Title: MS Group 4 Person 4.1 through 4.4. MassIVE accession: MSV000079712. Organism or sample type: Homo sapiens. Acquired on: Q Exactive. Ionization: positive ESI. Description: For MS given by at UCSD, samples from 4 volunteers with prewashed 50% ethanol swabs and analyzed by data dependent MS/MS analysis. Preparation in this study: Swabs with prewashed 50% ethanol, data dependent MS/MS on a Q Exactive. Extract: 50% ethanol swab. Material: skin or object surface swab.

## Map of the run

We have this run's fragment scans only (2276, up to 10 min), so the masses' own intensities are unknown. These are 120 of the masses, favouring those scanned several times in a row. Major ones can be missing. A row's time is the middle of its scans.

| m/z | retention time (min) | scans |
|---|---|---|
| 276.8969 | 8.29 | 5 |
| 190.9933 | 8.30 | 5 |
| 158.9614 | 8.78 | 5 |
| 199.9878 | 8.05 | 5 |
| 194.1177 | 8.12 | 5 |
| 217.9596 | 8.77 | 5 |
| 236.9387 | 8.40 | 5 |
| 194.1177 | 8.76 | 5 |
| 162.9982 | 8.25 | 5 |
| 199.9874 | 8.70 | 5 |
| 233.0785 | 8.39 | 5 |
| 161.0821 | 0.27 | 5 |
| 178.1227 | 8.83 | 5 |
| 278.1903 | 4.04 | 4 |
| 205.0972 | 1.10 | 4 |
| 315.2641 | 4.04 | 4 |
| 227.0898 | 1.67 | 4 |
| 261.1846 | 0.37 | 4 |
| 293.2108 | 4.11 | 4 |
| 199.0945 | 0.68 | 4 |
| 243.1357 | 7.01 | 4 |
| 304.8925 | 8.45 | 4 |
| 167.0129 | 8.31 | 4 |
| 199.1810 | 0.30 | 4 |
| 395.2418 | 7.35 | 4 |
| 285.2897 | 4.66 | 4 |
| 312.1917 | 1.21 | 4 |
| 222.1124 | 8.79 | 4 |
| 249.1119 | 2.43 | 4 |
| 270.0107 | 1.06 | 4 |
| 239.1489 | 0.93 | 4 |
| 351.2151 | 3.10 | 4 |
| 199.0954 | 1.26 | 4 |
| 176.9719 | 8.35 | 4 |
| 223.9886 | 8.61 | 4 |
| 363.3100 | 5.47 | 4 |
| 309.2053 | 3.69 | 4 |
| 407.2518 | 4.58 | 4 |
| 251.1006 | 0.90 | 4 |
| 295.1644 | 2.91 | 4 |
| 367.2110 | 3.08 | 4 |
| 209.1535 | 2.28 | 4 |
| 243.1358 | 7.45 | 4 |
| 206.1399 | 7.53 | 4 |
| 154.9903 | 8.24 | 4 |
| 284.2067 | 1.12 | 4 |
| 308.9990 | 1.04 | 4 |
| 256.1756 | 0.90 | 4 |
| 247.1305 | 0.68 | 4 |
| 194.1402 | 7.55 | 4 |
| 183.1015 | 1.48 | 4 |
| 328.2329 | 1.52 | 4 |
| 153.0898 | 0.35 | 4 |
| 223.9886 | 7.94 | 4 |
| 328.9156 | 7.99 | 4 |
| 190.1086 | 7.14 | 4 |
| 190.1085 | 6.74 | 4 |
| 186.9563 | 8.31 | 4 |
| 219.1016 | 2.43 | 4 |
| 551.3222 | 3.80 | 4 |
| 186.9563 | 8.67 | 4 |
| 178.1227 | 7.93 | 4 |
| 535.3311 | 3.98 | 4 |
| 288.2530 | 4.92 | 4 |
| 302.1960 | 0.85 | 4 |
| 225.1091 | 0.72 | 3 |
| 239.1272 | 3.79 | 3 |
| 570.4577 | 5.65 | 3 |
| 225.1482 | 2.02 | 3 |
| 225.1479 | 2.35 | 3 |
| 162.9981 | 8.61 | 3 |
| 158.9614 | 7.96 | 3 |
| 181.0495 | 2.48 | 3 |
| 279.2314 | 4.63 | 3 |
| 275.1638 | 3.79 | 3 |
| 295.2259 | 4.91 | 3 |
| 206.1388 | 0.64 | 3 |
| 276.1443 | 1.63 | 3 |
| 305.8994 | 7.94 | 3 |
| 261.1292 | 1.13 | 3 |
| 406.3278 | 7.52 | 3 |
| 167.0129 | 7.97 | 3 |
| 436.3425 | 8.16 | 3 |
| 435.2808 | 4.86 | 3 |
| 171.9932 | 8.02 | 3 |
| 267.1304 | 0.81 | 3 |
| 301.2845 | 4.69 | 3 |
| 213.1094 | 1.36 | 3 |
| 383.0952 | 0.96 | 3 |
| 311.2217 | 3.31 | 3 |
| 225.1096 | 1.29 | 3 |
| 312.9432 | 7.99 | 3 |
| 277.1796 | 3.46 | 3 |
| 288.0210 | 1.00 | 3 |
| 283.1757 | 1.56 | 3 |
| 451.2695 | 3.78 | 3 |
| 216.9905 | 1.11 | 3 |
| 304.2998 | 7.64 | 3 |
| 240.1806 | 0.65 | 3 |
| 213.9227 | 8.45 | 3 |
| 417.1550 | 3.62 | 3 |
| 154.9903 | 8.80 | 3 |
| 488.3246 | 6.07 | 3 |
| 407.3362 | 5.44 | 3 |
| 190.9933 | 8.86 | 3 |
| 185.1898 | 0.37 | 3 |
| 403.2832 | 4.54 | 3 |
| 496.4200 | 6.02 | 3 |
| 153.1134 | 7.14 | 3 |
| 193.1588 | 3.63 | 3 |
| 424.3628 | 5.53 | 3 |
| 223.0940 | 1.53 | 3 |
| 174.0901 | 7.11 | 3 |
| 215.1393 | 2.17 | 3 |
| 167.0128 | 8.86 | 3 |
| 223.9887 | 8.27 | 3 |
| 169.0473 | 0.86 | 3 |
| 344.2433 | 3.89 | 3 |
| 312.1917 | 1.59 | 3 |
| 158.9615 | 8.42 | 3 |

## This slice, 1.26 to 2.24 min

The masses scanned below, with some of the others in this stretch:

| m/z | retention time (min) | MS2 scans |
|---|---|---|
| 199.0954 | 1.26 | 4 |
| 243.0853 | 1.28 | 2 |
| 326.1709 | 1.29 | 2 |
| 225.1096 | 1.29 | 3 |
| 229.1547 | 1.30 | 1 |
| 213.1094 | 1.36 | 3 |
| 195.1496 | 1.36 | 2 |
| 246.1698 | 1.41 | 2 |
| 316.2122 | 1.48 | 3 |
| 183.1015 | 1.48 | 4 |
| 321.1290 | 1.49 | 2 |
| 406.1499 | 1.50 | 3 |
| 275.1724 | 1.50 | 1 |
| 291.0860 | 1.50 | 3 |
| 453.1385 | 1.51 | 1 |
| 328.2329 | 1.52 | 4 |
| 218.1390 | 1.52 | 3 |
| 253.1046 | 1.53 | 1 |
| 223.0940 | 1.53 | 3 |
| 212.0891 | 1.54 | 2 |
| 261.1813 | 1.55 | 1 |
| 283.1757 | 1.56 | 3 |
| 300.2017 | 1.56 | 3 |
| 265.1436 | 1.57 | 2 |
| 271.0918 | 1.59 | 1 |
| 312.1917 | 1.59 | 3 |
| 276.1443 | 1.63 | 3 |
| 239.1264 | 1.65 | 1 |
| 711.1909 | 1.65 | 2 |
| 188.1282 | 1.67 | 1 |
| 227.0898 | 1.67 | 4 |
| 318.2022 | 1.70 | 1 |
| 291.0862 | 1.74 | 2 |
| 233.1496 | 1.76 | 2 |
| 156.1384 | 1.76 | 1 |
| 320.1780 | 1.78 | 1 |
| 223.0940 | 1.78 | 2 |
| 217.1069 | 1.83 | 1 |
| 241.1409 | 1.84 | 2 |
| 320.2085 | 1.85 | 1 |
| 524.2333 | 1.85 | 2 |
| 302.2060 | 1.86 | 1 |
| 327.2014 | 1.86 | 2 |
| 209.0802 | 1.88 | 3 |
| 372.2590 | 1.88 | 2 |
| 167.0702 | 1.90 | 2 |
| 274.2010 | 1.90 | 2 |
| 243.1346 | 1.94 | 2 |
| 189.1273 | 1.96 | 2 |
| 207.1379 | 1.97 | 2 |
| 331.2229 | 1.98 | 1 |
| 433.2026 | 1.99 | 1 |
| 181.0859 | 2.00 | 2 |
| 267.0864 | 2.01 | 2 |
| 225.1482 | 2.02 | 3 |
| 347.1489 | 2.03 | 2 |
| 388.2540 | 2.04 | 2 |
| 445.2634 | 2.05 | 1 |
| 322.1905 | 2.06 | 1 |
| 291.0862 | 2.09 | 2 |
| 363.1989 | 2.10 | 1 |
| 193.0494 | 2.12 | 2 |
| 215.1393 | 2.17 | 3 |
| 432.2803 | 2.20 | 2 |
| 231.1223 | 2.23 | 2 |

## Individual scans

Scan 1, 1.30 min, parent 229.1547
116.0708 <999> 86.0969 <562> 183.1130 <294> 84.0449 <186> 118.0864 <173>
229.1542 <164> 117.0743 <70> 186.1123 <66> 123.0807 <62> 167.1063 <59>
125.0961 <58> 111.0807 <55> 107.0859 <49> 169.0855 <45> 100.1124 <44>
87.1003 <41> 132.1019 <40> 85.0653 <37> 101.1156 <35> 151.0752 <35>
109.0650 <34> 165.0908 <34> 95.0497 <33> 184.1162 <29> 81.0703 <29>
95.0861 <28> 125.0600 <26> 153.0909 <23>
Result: Likely formula C11H20N2O3 ([M+H]+, ion C11H21N2O3+). Confidence 0.95.
Assigned peaks: m/z 84.0449 C4H6NO+; m/z 86.0969 C5H12N+; m/z 100.1124 C6H14N+; m/z 107.0859 C8H11+; m/z 111.0807 C7H11O+; m/z 116.0708 C5H10NO2+; m/z 118.0864 C5H12NO2+; m/z 123.0807 C8H11O+; m/z 125.0961 C8H13O+; m/z 132.1019 C6H14NO2+ (C5H7NO lost); m/z 167.1063 C10H15O2+ (CH6N2O lost); m/z 169.0855 C9H13O3+ (C2H8N2 lost); m/z 183.1130 C9H15N2O2+ (C2H6O lost); m/z 186.1123 C9H16NO3+ (C2H5N lost); m/z 229.1542 C11H21N2O3+ (precursor)
Ranked candidates for C11H20N2O3 [M+H]+: Leucylproline, CC(C)CC(N)C(=O)N1CCCC1C(=O)O 7%; H-Ile-Pro-OH, CCC(C)C(N)C(=O)N1CCCC1C(=O)O 4%; none of these 89%

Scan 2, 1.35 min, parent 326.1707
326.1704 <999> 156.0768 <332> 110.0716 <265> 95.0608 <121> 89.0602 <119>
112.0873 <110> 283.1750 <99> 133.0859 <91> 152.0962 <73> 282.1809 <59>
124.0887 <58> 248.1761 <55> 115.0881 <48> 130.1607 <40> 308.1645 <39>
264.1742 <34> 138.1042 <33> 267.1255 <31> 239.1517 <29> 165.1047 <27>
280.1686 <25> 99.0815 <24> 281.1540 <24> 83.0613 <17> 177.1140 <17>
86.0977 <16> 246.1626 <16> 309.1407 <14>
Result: Likely formula C15H23N3O5 ([M+H]+, ion C15H24N3O5+). Confidence 0.93.
Assigned peaks: m/z 83.0613 C4H7N2+; m/z 89.0602 C4H9O2+; m/z 95.0608 C5H7N2+; m/z 99.0815 C6H11O+; m/z 110.0716 C5H8N3+; m/z 112.0873 C5H10N3+; m/z 133.0859 C6H13O3+; m/z 156.0768 C6H10N3O2+; m/z 248.1761 C14H22N3O+ (CH2O4 lost); m/z 282.1809 C14H24N3O3+ (CO2 lost); m/z 326.1704 C15H24N3O5+ (precursor)
Ranked candidates for C15H23N3O5 [M+H]+: O=C(O)CCCCCCCC(=O)NC(Cc1cnc[nH]1)C(=O)O (in silico) 15%; none of these 85%

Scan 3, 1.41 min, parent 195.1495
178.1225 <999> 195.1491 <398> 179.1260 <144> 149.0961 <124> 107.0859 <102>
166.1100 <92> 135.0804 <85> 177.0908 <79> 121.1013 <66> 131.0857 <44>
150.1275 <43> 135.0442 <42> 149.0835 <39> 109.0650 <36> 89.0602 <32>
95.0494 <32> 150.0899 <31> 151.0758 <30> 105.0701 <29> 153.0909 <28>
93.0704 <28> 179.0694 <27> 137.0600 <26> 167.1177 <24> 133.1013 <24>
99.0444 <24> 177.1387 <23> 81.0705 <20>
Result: Ion formula C11H19N2O+; adduct and structure open. Confidence 0.93.
Assigned peaks: m/z 107.0859 C8H11+ (C3H8N2O lost); m/z 121.1013 C9H13+ (C2H6N2O lost); m/z 131.0857 C10H11+; m/z 135.0804 C9H11O+ (C2H8N2 lost); m/z 149.0961 C10H13O+ (CH6N2 lost); m/z 150.1275 C10H16N+ (CH3NO lost); m/z 178.1225 C11H16NO+ (NH3 lost); m/z 195.1491 C11H19N2O+ (precursor)

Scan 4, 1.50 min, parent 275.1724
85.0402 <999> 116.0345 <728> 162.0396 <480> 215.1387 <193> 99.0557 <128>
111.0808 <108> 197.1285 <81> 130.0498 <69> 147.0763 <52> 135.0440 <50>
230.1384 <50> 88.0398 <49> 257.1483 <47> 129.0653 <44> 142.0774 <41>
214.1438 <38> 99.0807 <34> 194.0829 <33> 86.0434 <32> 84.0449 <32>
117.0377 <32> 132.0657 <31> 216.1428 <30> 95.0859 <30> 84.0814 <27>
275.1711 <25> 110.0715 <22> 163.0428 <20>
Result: By mass alone: 147.0763 C5H11N2O3+, 130.0498 C5H8NO3+, 116.0345 C4H6NO3+, 111.0808 C7H11O+, 99.0557 C4H7N2O+, 85.0402 C3H5N2O+. No confident formula. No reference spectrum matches.

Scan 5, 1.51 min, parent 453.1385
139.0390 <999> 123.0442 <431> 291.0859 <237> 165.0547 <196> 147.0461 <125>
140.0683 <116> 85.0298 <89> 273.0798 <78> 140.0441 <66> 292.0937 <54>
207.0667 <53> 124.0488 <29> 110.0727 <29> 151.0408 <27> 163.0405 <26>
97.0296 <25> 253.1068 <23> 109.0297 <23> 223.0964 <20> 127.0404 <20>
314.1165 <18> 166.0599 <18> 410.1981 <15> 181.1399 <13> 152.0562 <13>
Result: Likely formula C21H24O11 ([M+H]+, ion C21H25O11+). Confidence 0.99. Likely class: Flavonoids.
Assigned peaks: m/z 123.0442 C7H7O2+; m/z 139.0390 C7H7O3+; m/z 165.0547 C9H9O3+; m/z 291.0859 C15H15O6+
Ranked candidates for C21H24O11 [M+H]+: Catechin 7-O-glucopyranoside, OCC1OC(Oc2cc(O)c3c(c2)OC(c2ccc(O)c(O)c2)C(O)C3)C(O)C(O)C1O 50%; Catechin-5-O-glucoside, OCC1OC(Oc2cc(O)cc3c2CC(O)C(c2ccc(O)c(O)c2)O3)C(O)C(O)C1O 17%; Catechin 4'-O-glucopyranoside, OCC1OC(Oc2ccc(C3Oc4cc(O)cc(O)c4CC3O)cc2O)C(O)C(O)C1O 7%; Catechin 3'-glucoside, OCC1OC(Oc2cc(C3Oc4cc(O)cc(O)c4CC3O)ccc2O)C(O)C(O)C1O 5%; none of these 21%

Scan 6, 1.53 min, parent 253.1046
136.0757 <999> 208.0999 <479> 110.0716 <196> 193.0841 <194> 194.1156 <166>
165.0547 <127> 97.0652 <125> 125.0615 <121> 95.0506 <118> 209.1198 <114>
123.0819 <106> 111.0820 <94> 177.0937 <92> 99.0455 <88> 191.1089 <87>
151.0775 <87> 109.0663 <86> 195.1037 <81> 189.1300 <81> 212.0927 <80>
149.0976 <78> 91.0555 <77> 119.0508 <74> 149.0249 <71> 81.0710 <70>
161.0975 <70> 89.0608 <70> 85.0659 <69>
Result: Precursor loses C2H4O2 to 193.0841. By mass alone: 136.0757 C8H10NO+, 97.0652 C6H9O+. Often a marker: 136.0757 (tyrosine immonium); isomers are possible. No confident formula. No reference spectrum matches.

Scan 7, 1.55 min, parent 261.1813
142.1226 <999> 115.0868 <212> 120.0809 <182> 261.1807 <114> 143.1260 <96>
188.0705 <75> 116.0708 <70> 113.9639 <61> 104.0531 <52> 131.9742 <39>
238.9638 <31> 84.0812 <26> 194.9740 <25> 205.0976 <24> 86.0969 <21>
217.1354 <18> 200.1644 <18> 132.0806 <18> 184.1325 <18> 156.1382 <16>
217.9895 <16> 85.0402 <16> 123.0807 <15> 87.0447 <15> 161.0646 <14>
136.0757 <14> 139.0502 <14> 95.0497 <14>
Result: By mass alone: 116.0708 C5H10NO2+, 115.0868 C5H11N2O+. Ranked ion formulas (unconfirmed): C12H25N2O4+ 0.16. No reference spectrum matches.

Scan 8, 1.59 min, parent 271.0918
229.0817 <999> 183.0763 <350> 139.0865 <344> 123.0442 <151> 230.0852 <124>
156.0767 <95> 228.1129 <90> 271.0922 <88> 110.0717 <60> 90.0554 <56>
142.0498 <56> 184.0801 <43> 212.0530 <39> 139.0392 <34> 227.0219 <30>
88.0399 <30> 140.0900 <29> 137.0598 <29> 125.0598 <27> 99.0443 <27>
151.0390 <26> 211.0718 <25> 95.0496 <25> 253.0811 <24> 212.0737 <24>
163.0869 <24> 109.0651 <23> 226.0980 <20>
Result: Precursor loses C2H2O to 229.0817. Ranked ion formulas (unconfirmed): C11H15N2O6+ 0.71. Top candidate: [M+H]+ of C11H14N2O6. If C11H15N2O6+: assigned product ions: 229.0817 C9H13N2O5+, 183.0763 C8H11N2O3+, 142.0498 C6H8NO3+, 139.0865 C7H11N2O+, 123.0442 C7H7O2+, 90.0554 C3H8NO2+. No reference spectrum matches.

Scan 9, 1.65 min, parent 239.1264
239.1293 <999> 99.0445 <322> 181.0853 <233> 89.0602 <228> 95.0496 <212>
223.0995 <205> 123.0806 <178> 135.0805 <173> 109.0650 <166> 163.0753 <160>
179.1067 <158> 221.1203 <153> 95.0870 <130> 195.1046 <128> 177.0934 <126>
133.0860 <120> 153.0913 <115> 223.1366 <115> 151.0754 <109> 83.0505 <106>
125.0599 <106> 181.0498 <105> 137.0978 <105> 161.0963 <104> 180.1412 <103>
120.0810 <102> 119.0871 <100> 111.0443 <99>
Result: Precursor loses C2H4O2 to 179.1067. By mass alone: 135.0805 C9H11O+, 133.0860 C6H13O3+, 125.0599 C7H9O2+, 123.0806 C8H11O+, 120.0810 C8H10N+, 111.0443 C6H7O2+, 109.0650 C7H9O+, 99.0445 C5H7O2+, 95.0496 C6H7O+, 89.0602 C4H9O2+. Often a marker: 133.0860 (polyethylene glycol unit), 120.0810 (phenylalanine immonium), 89.0602 (polyethylene glycol unit); isomers are possible. No confident formula. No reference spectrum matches.

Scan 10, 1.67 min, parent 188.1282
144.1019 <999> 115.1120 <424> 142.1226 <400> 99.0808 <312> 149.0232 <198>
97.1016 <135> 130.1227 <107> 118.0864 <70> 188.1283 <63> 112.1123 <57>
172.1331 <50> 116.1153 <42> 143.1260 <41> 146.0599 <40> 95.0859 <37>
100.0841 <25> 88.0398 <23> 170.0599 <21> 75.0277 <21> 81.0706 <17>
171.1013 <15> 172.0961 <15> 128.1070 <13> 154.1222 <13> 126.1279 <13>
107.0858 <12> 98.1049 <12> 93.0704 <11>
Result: Likely formula C9H17NO3 ([M+H]+, ion C9H18NO3+). Confidence 0.90.
Assigned peaks: m/z 97.1016 C7H13+ (C2H5NO3 lost); m/z 99.0808 C6H11O+ (C3H7NO2 lost); m/z 112.1123 C7H14N+ (C2H4O3 lost); m/z 115.1120 C7H15O+ (C2H3NO2 lost); m/z 118.0864 C5H12NO2+ (C4H6O lost); m/z 130.1227 C7H16NO+ (C2H2O2 lost); m/z 142.1226 C8H16NO+ (CH2O2 lost); m/z 144.1019 C7H14NO2+ (C2H4O lost); m/z 188.1283 C9H18NO3+ (precursor)

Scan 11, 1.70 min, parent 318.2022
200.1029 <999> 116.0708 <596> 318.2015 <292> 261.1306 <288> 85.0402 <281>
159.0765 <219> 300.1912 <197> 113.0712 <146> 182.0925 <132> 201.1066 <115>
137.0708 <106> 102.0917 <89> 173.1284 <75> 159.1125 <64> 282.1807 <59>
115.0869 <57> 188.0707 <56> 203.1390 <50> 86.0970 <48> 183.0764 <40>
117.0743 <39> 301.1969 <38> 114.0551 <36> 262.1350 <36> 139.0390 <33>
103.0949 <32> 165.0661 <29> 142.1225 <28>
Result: Best ion formula, uncertain: C14H28N3O5+. Confidence 0.61.
Assigned peaks: m/z 85.0402 C3H5N2O+; m/z 86.0970 C5H12N+; m/z 102.0917 C5H12NO+; m/z 113.0712 C5H9N2O+; m/z 115.0869 C5H11N2O+; m/z 116.0708 C5H10NO2+; m/z 137.0708 C7H9N2O+; m/z 159.0765 C6H11N2O3+; m/z 159.1125 C7H15N2O2+; m/z 173.1284 C8H17N2O2+; m/z 200.1029 C8H14N3O3+; m/z 203.1390 C9H19N2O3+; m/z 282.1807 C14H24N3O3+ (2 H2O lost); m/z 300.1912 C14H26N3O4+ (H2O lost); m/z 318.2015 C14H28N3O5+ (precursor)

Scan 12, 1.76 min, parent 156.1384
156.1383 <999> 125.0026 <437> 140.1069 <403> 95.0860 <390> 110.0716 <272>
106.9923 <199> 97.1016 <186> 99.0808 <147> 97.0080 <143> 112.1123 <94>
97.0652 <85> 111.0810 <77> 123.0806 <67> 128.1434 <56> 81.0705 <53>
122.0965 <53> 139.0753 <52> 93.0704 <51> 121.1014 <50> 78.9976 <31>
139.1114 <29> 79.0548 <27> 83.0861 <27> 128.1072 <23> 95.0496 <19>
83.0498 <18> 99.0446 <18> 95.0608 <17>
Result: Ion formula C9H18NO+; adduct and structure open. Confidence 0.94.
Assigned peaks: m/z 79.0548 C6H7+; m/z 81.0705 C6H9+ (C3H9NO lost); m/z 83.0498 C5H7O+ (C4H11N lost); m/z 83.0861 C6H11+ (C3H7NO lost); m/z 93.0704 C7H9+; m/z 95.0860 C7H11+ (C2H7NO lost); m/z 97.0652 C6H9O+ (C3H9N lost); m/z 97.1016 C7H13+ (C2H5NO lost); m/z 99.0808 C6H11O+ (C3H7N lost); m/z 111.0810 C7H11O+ (C2H7N lost); m/z 112.1123 C7H14N+ (C2H4O lost); m/z 121.1014 C9H13+ (H2O + NH3 lost); m/z 122.0965 C8H12N+; m/z 128.1072 C7H14NO+ (C2H4 lost); m/z 128.1434 C8H18N+ (CO lost); m/z 139.1114 C9H15O+ (NH3 lost); m/z 140.1069 C8H14NO+ (CH4 lost); m/z 156.1383 C9H18NO+ (precursor)

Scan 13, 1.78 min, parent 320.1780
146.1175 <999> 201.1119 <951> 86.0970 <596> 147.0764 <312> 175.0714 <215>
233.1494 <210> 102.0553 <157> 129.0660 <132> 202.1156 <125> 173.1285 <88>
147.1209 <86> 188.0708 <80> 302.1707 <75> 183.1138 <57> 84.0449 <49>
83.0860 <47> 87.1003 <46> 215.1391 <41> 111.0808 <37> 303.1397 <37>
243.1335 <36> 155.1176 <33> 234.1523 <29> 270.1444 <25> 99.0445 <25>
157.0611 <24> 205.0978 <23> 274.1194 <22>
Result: By mass alone: 102.0553 C4H8NO2+, 86.0970 C5H12N+. Often a marker: 86.0970 (leucine or isoleucine immonium); isomers are possible. No confident formula. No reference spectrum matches.

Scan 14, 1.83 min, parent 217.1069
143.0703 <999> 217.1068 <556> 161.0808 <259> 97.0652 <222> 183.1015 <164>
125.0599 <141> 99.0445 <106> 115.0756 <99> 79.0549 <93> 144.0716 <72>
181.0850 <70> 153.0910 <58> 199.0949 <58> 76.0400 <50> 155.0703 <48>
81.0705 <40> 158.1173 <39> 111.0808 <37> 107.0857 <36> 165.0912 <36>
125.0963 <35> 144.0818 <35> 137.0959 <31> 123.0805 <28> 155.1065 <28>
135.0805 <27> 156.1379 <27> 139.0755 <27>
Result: Likely formula C10H16O5 ([M+H]+, ion C10H17O5+). Confidence 0.77.
Assigned peaks: m/z 79.0549 C6H7+; m/z 97.0652 C6H9O+; m/z 99.0445 C5H7O2+; m/z 115.0756 C6H11O2+; m/z 125.0599 C7H9O2+ (C3H8O3 lost); m/z 143.0703 C7H11O3+ (C3H6O2 lost); m/z 153.0910 C9H13O2+ (CH2O2 + H2O lost); m/z 155.0703 C8H11O3+ (C2H6O2 lost); m/z 161.0808 C7H13O4+ (C3H4O lost); m/z 217.1068 C10H17O5+ (precursor)

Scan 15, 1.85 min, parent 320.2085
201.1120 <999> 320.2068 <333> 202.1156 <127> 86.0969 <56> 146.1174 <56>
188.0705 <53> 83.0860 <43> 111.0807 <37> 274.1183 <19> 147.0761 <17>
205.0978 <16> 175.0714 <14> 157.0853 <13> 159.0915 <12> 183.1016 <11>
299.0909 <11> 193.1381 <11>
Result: Best ion formula, uncertain: C15H30NO6+. Confidence 0.60.
Assigned peaks: m/z 83.0860 C6H11+; m/z 86.0969 C5H12N+; m/z 146.1174 C7H16NO2+; m/z 201.1120 C10H17O4+; m/z 320.2068 C15H30NO6+ (precursor)
Ranked candidates for C15H30NO6 [M]+: C[N+](CCO)(CCO)CCOC(=O)CCCCCCC(=O)O (in silico) 15%; none of these 85%

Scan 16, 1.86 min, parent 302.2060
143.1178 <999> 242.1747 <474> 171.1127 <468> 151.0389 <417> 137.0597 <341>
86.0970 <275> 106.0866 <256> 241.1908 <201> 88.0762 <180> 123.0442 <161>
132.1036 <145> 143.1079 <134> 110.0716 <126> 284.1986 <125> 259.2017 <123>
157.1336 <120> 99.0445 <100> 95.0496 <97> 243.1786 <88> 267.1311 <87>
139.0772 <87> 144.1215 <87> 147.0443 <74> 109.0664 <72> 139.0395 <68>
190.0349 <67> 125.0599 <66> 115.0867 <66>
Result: Likely formula C14H27N3O4 ([M+H]+, ion C14H28N3O4+). This scan alone may not settle the call. Confidence 0.75.
Assigned peaks: m/z 86.0970 C5H12N+; m/z 88.0762 C4H10NO+; m/z 95.0496 C6H7O+; m/z 99.0445 C5H7O2+; m/z 106.0866 C4H12NO2+; m/z 110.0716 C5H8N3+; m/z 115.0867 C5H11N2O+; m/z 123.0442 C7H7O2+; m/z 125.0599 C7H9O2+; m/z 137.0597 C8H9O2+; m/z 139.0395 C7H7O3+; m/z 143.1178 C7H15N2O+; m/z 147.0443 C9H7O2+; m/z 151.0389 C8H7O3+; m/z 157.1336 C8H17N2O+; m/z 171.1127 C8H15N2O2+; m/z 241.1908 C13H25N2O2+ (CH3NO2 lost); m/z 242.1747 C13H24NO3+ (CH4N2O lost); m/z 259.2017 C13H27N2O3+ (HNCO lost)

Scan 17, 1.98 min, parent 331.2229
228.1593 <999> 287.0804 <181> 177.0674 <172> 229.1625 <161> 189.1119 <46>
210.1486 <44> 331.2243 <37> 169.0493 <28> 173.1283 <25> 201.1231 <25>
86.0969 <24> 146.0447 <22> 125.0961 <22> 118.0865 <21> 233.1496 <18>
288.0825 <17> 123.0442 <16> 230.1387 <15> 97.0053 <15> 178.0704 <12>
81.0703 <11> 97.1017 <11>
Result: Ranked ion formulas (unconfirmed): C16H31N2O5+ 0.12. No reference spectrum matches.

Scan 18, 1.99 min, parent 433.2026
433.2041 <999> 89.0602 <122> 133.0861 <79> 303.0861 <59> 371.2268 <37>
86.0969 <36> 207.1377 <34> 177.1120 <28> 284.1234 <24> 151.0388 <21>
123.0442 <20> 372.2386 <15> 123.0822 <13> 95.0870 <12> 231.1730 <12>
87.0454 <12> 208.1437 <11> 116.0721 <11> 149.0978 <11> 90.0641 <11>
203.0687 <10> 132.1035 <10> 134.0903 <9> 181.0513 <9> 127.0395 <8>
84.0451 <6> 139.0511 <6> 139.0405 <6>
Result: By mass alone: 133.0861 C6H13O3+, 127.0395 C6H7O3+, 123.0442 C7H7O2+, 89.0602 C4H9O2+, 86.0969 C5H12N+, 84.0451 C4H6NO+. Often a marker: 133.0861 (polyethylene glycol unit), 89.0602 (polyethylene glycol unit), 86.0969 (leucine or isoleucine immonium); isomers are possible. No confident formula. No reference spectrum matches.

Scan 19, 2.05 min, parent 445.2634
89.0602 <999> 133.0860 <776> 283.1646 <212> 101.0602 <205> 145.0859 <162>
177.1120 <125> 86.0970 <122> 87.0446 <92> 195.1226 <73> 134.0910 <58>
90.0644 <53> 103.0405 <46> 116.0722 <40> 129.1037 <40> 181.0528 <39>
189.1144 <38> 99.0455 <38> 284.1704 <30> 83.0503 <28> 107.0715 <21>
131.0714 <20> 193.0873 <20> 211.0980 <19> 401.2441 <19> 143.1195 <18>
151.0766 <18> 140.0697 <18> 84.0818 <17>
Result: By mass alone: 145.0859 C7H13O3+, 133.0860 C6H13O3+, 101.0602 C5H9O2+, 89.0602 C4H9O2+, 87.0446 C4H7O2+, 86.0970 C5H12N+. Often a marker: 133.0860 (polyethylene glycol unit), 89.0602 (polyethylene glycol unit); isomers are possible. No confident formula. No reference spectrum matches.

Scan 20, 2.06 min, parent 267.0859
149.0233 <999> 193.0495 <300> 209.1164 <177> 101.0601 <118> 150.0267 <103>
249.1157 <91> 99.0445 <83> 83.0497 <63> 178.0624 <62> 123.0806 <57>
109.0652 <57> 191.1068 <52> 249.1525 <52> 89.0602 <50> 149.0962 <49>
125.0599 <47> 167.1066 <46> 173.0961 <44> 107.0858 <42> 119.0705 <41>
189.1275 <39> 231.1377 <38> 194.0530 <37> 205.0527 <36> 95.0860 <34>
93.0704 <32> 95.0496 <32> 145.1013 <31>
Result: Likely formula C13H14O6 ([M+H]+, ion C13H15O6+). Confidence 0.80.
Assigned peaks: m/z 83.0497 C5H7O+; m/z 89.0602 C4H9O2+; m/z 99.0445 C5H7O2+; m/z 101.0601 C5H9O2+; m/z 107.0858 C8H11+; m/z 109.0652 C7H9O+; m/z 119.0705 C5H11O3+; m/z 123.0806 C8H11O+; m/z 125.0599 C7H9O2+; m/z 149.0233 C8H5O3+; m/z 149.0962 C10H13O+; m/z 167.1066 C10H15O2+ (C3O4 lost); m/z 193.0495 C10H9O4+ (C3H6O2 lost)
Ranked candidates for C13H14O6 [M+H]+: O=C(OCCO)c1ccccc1C(=O)OCC1CO1 35%; none of these 65%

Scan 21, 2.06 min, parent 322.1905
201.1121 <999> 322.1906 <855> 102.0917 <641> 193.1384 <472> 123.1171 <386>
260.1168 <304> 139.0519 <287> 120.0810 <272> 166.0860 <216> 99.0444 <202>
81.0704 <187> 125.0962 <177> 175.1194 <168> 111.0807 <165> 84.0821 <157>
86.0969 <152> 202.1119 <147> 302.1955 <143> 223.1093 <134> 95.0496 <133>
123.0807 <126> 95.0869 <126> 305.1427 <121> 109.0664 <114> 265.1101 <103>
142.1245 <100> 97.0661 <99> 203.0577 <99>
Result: By mass alone: 125.0962 C8H13O+, 123.1171 C9H15+, 123.0807 C8H11O+, 120.0810 C8H10N+, 111.0807 C7H11O+, 102.0917 C5H12NO+, 99.0444 C5H7O2+, 95.0496 C6H7O+, 86.0969 C5H12N+, 81.0704 C6H9+. Often a marker: 120.0810 (phenylalanine immonium), 86.0969 (leucine or isoleucine immonium); isomers are possible. No confident formula. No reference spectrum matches.

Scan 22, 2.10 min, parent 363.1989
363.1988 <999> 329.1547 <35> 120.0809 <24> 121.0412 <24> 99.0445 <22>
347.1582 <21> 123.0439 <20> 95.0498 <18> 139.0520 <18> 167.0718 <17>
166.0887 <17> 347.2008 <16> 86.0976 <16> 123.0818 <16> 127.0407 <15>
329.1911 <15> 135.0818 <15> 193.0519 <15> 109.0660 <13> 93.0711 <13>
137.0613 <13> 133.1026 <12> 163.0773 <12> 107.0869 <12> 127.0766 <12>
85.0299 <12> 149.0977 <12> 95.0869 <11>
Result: By mass alone: 120.0809 C8H10N+, 99.0445 C5H7O2+, 95.0498 C6H7O+. Often a marker: 120.0809 (phenylalanine immonium); isomers are possible. No confident formula. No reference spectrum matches.

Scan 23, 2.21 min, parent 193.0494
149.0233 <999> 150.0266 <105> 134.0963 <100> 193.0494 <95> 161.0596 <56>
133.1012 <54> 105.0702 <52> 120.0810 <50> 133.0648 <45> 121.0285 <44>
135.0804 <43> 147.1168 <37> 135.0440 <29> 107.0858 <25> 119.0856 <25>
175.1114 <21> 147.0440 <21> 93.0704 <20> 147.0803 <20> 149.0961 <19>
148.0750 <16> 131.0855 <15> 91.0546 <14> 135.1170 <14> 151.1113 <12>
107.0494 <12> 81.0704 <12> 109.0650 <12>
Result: Ion formula C10H9O4+; adduct and structure open. Confidence 1.00.
Assigned peaks: m/z 105.0702 C8H9+ (C2O4 lost); m/z 121.0285 C7H5O2+ (C3H4O2 lost); m/z 149.0233 C8H5O3+ (C2H4O lost); m/z 193.0494 C10H9O4+ (precursor)
Ranked candidates for C10H8O4 [M+H]+: 3,4-dihydro-2,5-benzodioxocine-1,6-dione, O=C1OCCOC(=O)c2ccccc21 7%; 3,6-dioxabicyclo[6.2.2]dodeca-1(10),8,11-triene-2,7-dione, O=C1OCCOC(=O)c2ccc1cc2 3%; none of these 90%

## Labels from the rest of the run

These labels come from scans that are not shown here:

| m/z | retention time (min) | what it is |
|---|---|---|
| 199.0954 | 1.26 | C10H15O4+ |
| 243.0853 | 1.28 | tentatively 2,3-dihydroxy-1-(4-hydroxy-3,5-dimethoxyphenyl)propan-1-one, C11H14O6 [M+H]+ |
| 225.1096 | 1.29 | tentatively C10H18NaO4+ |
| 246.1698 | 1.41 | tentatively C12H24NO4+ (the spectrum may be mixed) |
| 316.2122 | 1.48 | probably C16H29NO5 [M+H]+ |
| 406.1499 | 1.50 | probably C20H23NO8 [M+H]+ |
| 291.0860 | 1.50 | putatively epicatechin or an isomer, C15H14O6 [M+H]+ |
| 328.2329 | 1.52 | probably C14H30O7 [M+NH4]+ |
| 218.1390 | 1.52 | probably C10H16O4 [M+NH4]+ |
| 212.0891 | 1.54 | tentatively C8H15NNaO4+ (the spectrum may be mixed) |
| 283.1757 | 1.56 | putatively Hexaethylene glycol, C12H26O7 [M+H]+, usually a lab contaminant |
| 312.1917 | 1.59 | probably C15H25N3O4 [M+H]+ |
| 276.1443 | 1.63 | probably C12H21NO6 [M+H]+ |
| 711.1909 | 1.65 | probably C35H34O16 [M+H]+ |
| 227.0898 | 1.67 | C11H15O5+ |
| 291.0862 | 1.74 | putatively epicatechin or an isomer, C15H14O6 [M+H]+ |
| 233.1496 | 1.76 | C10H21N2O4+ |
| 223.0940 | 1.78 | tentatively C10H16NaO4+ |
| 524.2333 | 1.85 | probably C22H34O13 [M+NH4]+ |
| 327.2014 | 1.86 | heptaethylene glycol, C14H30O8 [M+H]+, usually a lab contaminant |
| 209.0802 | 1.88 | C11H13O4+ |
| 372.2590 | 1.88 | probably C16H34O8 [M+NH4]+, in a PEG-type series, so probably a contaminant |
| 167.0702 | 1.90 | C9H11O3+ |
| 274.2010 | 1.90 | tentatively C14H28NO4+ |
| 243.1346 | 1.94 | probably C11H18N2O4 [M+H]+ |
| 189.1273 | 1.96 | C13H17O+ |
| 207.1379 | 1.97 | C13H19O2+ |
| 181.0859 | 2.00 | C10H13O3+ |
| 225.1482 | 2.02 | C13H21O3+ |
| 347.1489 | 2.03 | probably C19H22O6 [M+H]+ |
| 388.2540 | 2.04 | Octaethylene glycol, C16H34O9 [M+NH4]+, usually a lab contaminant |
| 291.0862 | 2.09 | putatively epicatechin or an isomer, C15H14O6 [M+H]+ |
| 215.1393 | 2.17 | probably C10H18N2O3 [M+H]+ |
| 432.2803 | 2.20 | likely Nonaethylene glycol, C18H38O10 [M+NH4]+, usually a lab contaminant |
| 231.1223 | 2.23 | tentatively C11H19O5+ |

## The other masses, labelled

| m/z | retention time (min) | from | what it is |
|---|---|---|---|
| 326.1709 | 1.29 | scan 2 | probably C15H23N3O5 [M+H]+ |
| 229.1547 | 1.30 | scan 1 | probably C11H20N2O3 [M+H]+ |
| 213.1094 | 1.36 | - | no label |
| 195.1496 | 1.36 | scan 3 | C11H19N2O+ |
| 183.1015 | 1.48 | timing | probably [M+H-H2O]+ of the molecule that gives 218.1390 (C10H16O4) |
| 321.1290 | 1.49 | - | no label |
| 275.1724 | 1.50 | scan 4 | no label |
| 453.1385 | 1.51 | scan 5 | probably C21H24O11 [M+H]+ |
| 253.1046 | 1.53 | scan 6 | no label |
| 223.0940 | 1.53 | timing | probably [M+Na]+ of the molecule that gives 218.1390 (C10H16O4) |
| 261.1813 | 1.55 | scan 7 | no label |
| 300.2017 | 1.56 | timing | probably [M+NH4]+ of the molecule that gives 283.1757 (putatively Hexaethylene glycol), usually a lab contaminant |
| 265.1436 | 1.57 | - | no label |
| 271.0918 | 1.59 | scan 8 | no label |
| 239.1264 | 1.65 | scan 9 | no label |
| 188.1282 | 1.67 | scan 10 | probably C9H17NO3 [M+H]+ |
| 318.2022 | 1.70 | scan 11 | tentatively C14H28N3O5+ |
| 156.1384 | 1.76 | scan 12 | C9H18NO+ |
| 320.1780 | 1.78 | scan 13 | no label |
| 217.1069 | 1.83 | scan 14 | probably C10H16O5 [M+H]+ |
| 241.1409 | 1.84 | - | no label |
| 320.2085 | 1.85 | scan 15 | tentatively C15H30NO6+ |
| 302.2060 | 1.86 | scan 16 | probably C14H27N3O4 [M+H]+ |
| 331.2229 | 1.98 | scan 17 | no label |
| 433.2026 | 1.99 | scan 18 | no label |
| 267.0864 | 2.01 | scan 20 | probably C13H14O6 [M+H]+ |
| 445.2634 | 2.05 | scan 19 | no label |
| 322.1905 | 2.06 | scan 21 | no label |
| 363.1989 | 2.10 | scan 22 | no label |
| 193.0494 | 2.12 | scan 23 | C10H9O4+ |

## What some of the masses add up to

- At 1.52 min, 3 masses probably come from one molecule, C10H16O4: 218.1390 [M+NH4]+, 223.0940 [M+Na]+ and 183.1015 [M+H-H2O]+.
- At 1.56 min, 2 masses probably come from one molecule, putatively Hexaethylene glycol (C12H26O7), usually a lab contaminant: 283.1757 [M+H]+ and 300.2017 [M+NH4]+.